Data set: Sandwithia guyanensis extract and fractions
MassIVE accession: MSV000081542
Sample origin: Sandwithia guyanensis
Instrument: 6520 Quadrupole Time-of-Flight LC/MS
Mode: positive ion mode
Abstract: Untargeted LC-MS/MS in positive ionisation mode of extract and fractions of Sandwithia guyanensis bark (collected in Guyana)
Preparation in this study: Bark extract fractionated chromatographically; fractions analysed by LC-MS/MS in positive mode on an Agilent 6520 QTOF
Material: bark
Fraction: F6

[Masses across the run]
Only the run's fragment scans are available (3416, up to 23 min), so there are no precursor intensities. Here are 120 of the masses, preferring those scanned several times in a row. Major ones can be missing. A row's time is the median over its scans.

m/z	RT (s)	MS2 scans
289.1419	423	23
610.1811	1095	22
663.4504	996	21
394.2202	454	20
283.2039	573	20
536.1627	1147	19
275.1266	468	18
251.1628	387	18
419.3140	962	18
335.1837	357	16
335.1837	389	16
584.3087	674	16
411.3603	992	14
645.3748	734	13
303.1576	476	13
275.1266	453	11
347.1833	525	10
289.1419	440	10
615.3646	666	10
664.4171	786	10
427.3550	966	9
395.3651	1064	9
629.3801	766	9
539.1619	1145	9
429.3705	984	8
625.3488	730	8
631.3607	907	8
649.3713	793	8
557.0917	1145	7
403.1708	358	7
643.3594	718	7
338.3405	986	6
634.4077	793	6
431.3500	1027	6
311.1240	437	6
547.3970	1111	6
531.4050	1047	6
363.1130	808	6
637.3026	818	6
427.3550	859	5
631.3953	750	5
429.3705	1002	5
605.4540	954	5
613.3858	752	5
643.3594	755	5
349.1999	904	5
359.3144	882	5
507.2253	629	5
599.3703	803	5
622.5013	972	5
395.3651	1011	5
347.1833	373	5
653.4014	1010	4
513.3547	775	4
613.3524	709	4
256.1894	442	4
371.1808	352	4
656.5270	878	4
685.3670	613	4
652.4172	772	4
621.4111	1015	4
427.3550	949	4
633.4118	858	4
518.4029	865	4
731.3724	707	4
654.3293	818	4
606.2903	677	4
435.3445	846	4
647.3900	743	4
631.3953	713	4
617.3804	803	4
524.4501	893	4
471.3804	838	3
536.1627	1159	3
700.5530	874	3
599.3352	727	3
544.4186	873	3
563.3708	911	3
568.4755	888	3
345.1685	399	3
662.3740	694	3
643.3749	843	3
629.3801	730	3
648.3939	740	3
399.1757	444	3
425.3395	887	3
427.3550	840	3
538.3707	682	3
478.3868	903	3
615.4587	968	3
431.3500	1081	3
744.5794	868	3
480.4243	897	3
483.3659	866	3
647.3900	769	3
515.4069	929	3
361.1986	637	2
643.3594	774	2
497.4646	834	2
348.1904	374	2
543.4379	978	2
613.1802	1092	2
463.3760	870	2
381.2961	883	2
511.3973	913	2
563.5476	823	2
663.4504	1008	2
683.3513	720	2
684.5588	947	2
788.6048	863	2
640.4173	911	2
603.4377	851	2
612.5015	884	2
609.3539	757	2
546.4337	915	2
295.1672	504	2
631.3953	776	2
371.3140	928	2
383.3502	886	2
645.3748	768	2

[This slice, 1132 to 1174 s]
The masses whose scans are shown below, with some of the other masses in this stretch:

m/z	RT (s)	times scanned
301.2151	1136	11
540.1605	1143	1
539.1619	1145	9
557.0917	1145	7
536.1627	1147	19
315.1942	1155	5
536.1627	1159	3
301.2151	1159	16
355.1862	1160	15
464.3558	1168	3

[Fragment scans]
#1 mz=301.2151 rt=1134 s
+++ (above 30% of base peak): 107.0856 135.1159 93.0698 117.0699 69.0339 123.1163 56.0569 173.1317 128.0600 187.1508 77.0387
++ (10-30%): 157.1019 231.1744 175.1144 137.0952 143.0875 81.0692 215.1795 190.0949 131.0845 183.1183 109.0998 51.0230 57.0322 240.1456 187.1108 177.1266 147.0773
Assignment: Composition C20H29O2+; not identified further. Estimated probability 0.97.
Fragment ions:
  231.1744 C16H23O+
  215.1795 C16H23+
  177.1266 C12H17O+
  173.1317 C13H17+
  157.1019 C12H13+
  123.1163 C9H15+
  117.0699 C9H9+
  107.0856 C8H11+
  93.0698 C7H9+
  81.0692 C6H9+
  77.0387 C6H5+
  69.0339 C4H5O+
  51.0230 C4H3+

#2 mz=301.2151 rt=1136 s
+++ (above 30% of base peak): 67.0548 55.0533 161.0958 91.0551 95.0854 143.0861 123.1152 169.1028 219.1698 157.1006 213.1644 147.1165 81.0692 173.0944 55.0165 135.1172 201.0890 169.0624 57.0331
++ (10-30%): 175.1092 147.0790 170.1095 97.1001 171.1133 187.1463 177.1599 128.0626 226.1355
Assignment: Composition C20H29O2+; not identified further. Estimated probability 0.98.
Fragment ions:
  226.1355 C16H18O+•
  213.1644 C16H21+
  170.1095 C13H14+•
  161.0958 C11H13O+
  157.1006 C12H13+
  147.1165 C11H15+
  143.0861 C11H11+
  135.1172 C10H15+
  128.0626 C10H8+•
  95.0854 C7H11+
  91.0551 C7H7+
  81.0692 C6H9+
  67.0548 C5H7+
  57.0331 C3H5O+
  55.0533 C4H7+

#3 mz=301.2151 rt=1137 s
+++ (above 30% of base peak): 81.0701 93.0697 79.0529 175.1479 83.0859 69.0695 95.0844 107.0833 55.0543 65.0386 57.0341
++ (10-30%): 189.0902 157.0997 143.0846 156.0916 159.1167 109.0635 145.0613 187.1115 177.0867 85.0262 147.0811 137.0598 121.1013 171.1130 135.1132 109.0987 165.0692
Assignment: Composition C20H29O2+; not identified further. Estimated probability 0.98.
Fragment ions:
  189.0902 C12H13O2+
  187.1115 C13H15O+
  175.1479 C13H19+
  165.0692 C13H9+
  159.1167 C12H15+
  147.0811 C10H11O+
  143.0846 C11H11+
  137.0598 C8H9O2+
  93.0697 C7H9+
  83.0859 C6H11+
  81.0701 C6H9+
  69.0695 C5H9+
  65.0386 C5H5+
  57.0341 C3H5O+
  55.0543 C4H7+

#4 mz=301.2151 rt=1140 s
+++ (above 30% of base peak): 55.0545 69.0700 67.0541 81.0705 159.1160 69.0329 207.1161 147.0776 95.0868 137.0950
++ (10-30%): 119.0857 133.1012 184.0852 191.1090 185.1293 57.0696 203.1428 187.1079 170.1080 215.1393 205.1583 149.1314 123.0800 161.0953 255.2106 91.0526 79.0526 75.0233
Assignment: Composition C20H29O2+; not identified further. Estimated probability 0.99.
Fragment ions:
  255.2106 C19H27+
  205.1583 C14H21O+
  203.1428 C14H19O+
  161.0953 C11H13O+
  159.1160 C12H15+
  133.1012 C10H13+
  123.0800 C8H11O+
  119.0857 C9H11+
  81.0705 C6H9+
  69.0700 C5H9+
  69.0329 C4H5O+
  67.0541 C5H7+
  57.0696 C4H9+
  55.0545 C4H7+

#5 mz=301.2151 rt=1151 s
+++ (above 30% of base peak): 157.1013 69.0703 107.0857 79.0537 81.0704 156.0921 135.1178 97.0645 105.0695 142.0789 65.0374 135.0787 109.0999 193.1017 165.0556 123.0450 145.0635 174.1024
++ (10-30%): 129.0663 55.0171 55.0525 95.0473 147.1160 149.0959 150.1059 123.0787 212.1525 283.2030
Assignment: Composition C20H29O2+; not identified further. Estimated probability 1.00.
Fragment ions:
  157.1013 C12H13+
  149.0959 C10H13O+
  147.1160 C11H15+
  135.1178 C10H15+
  123.0450 C7H7O2+
  107.0857 C8H11+
  105.0695 C8H9+
  97.0645 C6H9O+
  81.0704 C6H9+
  79.0537 C6H7+
  69.0703 C5H9+
  55.0171 C3H3O+

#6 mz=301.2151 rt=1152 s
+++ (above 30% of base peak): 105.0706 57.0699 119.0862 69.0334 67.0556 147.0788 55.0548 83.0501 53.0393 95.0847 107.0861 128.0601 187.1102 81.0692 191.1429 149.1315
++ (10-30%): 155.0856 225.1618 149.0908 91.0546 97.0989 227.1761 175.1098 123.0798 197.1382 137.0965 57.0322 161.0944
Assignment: Composition C20H29O2+; not identified further. Estimated probability 0.98.
Fragment ions:
  191.1429 C13H19O+
  155.0856 C12H11+
  137.0965 C9H13O+
  123.0798 C8H11O+
  119.0862 C9H11+
  107.0861 C8H11+
  105.0706 C8H9+
  95.0847 C7H11+
  91.0546 C7H7+
  83.0501 C5H7O+
  81.0692 C6H9+
  69.0334 C4H5O+
  57.0699 C4H9+
  55.0548 C4H7+
  53.0393 C4H5+

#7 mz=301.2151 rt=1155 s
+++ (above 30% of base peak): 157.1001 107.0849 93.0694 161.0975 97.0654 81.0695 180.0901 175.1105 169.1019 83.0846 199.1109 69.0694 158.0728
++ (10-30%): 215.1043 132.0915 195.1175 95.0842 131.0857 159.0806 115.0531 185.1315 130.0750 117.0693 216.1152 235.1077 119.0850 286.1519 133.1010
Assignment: Composition C20H29O2+; not identified further. Estimated probability 0.97.
Fragment ions:
  216.1152 C14H16O2+•
  199.1109 C14H15O+
  169.1019 C13H13+
  159.0806 C11H11O+
  158.0728 C11H10O+•
  133.1010 C10H13+
  131.0857 C10H11+
  119.0850 C9H11+
  117.0693 C9H9+
  107.0849 C8H11+
  97.0654 C6H9O+
  93.0694 C7H9+
  83.0846 C6H11+
  81.0695 C6H9+
  69.0694 C5H9+

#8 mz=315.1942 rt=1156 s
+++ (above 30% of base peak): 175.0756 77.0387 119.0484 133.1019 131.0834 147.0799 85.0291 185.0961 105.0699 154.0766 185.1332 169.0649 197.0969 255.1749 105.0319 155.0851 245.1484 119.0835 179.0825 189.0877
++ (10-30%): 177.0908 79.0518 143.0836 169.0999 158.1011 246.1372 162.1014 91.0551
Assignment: Composition C20H27O3+; not identified further. Estimated probability 0.99.
Fragment ions:
  255.1749 C18H23O+
  197.0969 C14H13O+
  185.1332 C14H17+
  185.0961 C13H13O+
  177.0908 C11H13O2+
  175.0756 C11H11O2+
  169.0649 C12H9O+
  155.0851 C12H11+
  147.0799 C10H11O+
  133.1019 C10H13+
  119.0484 C8H7O+
  105.0699 C8H9+
  91.0551 C7H7+
  85.0291 C4H5O2+
  77.0387 C6H5+

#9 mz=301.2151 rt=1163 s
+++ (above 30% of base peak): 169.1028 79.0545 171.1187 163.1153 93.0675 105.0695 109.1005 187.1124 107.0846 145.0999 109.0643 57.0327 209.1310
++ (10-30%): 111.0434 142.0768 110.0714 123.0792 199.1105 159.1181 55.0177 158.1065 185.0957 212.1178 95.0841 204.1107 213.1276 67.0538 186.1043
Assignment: Composition C20H29O2+; not identified further.

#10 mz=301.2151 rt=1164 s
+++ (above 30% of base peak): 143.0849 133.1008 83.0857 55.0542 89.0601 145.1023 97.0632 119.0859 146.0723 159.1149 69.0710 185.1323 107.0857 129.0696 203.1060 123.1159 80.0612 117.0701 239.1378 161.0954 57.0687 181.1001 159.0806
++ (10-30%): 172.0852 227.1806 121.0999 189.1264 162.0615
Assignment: Composition C20H29O2+; not identified further. Estimated probability 0.99.
Fragment ions:
  203.1060 C13H15O2+
  185.1323 C14H17+
  161.0954 C11H13O+
  159.0806 C11H11O+
  146.0723 C10H10O+•
  143.0849 C11H11+
  133.1008 C10H13+
  129.0696 C10H9+
  123.1159 C9H15+
  119.0859 C9H11+
  117.0701 C9H9+
  107.0857 C8H11+
  83.0857 C6H11+
  55.0542 C4H7+

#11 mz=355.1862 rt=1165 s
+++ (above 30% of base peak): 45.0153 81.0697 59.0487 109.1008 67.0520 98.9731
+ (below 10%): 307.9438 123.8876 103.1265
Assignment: Ion formula probably C20H28NaO4+. Estimated probability 0.67.
Fragment ions:
  109.1008 C8H13+
  81.0697 C6H9+
  59.0487 C3H7O+

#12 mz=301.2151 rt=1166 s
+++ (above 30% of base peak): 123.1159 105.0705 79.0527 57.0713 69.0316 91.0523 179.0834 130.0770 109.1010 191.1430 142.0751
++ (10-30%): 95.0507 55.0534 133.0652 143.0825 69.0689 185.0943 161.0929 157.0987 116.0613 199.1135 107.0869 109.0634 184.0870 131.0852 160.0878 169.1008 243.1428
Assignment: Composition C20H29O2+; not identified further.

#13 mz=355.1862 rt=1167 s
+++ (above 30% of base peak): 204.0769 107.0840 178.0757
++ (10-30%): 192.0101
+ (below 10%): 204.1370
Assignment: Ion formula probably C20H28NaO4+. A better scan would help confirm this.

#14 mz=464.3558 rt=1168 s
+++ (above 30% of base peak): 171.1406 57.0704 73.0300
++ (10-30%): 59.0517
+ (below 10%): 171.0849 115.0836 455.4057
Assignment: Composition C24H50NO7+; not identified further. A better scan would help confirm this. Much of the strong signal is not assigned to this ion.

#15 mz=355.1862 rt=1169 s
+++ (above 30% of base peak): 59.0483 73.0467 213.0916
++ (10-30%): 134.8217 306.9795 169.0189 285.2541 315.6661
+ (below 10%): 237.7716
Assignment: Ion formula probably C20H28NaO4+. A better scan would help confirm this. Estimated probability 0.71.
Fragment ions:
  213.0916 C14H13O2+
  59.0483 C3H7O+

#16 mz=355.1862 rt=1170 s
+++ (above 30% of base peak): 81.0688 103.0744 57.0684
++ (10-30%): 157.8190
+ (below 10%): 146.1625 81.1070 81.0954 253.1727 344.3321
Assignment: Ion formula probably C20H28NaO4+. A better scan would help confirm this.

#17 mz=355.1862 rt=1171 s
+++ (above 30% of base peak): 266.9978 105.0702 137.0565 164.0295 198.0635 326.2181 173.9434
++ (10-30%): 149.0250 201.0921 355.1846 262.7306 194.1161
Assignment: Ion formula probably C20H28NaO4+. Much of the strong signal is not assigned to this ion.

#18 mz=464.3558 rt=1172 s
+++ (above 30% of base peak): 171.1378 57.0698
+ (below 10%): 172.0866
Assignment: Likely Tetraethylene glycol di(2-ethylhexanoate), CCCCC(CC)C(=O)OCCOCCOCCOCCOC(=O)C(CC)CCCC or a close isomer (C24H46O7, [M+NH4]+). Estimated probability 0.72.
Structure candidates for C24H46O7 [M+NH4]+, most likely first:
  Tetraethylene glycol di(2-ethylhexanoate), CCCCC(CC)C(=O)OCCOCCOCCOCCOC(=O)C(CC)CCCC (39%)
  CC(C)CCCCC(=O)OCCOCCOCCOCCOC(=O)CCCCC(C)C (6%)
  CCCCCCCC(=O)OCCOCCOCCOCCOC(=O)C(CC)CCCC (4%)
  something else (51%)
Fragment ions:
  171.1378 C10H19O2+
  57.0698 C4H9+

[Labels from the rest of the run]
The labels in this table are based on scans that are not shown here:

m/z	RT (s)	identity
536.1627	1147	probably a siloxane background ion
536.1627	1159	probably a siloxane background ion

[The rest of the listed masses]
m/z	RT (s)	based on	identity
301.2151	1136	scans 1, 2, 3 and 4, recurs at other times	C20H29O2+ (perhaps background, or a peak's tail)
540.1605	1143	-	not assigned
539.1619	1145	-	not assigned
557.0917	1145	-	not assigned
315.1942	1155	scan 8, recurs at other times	C20H27O3+ (perhaps background, or a peak's tail)
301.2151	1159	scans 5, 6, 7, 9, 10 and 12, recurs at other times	C20H29O2+ (perhaps background, or a peak's tail)
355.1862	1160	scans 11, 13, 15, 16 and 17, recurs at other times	tentatively C20H28NaO4+ (perhaps background, or a peak's tail)
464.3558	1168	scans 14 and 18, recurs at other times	likely Tetraethylene glycol di(2-ethylhexanoate) or an isomer, C24H46O7 [M+NH4]+, usually a lab contaminant (perhaps background, or a peak's tail)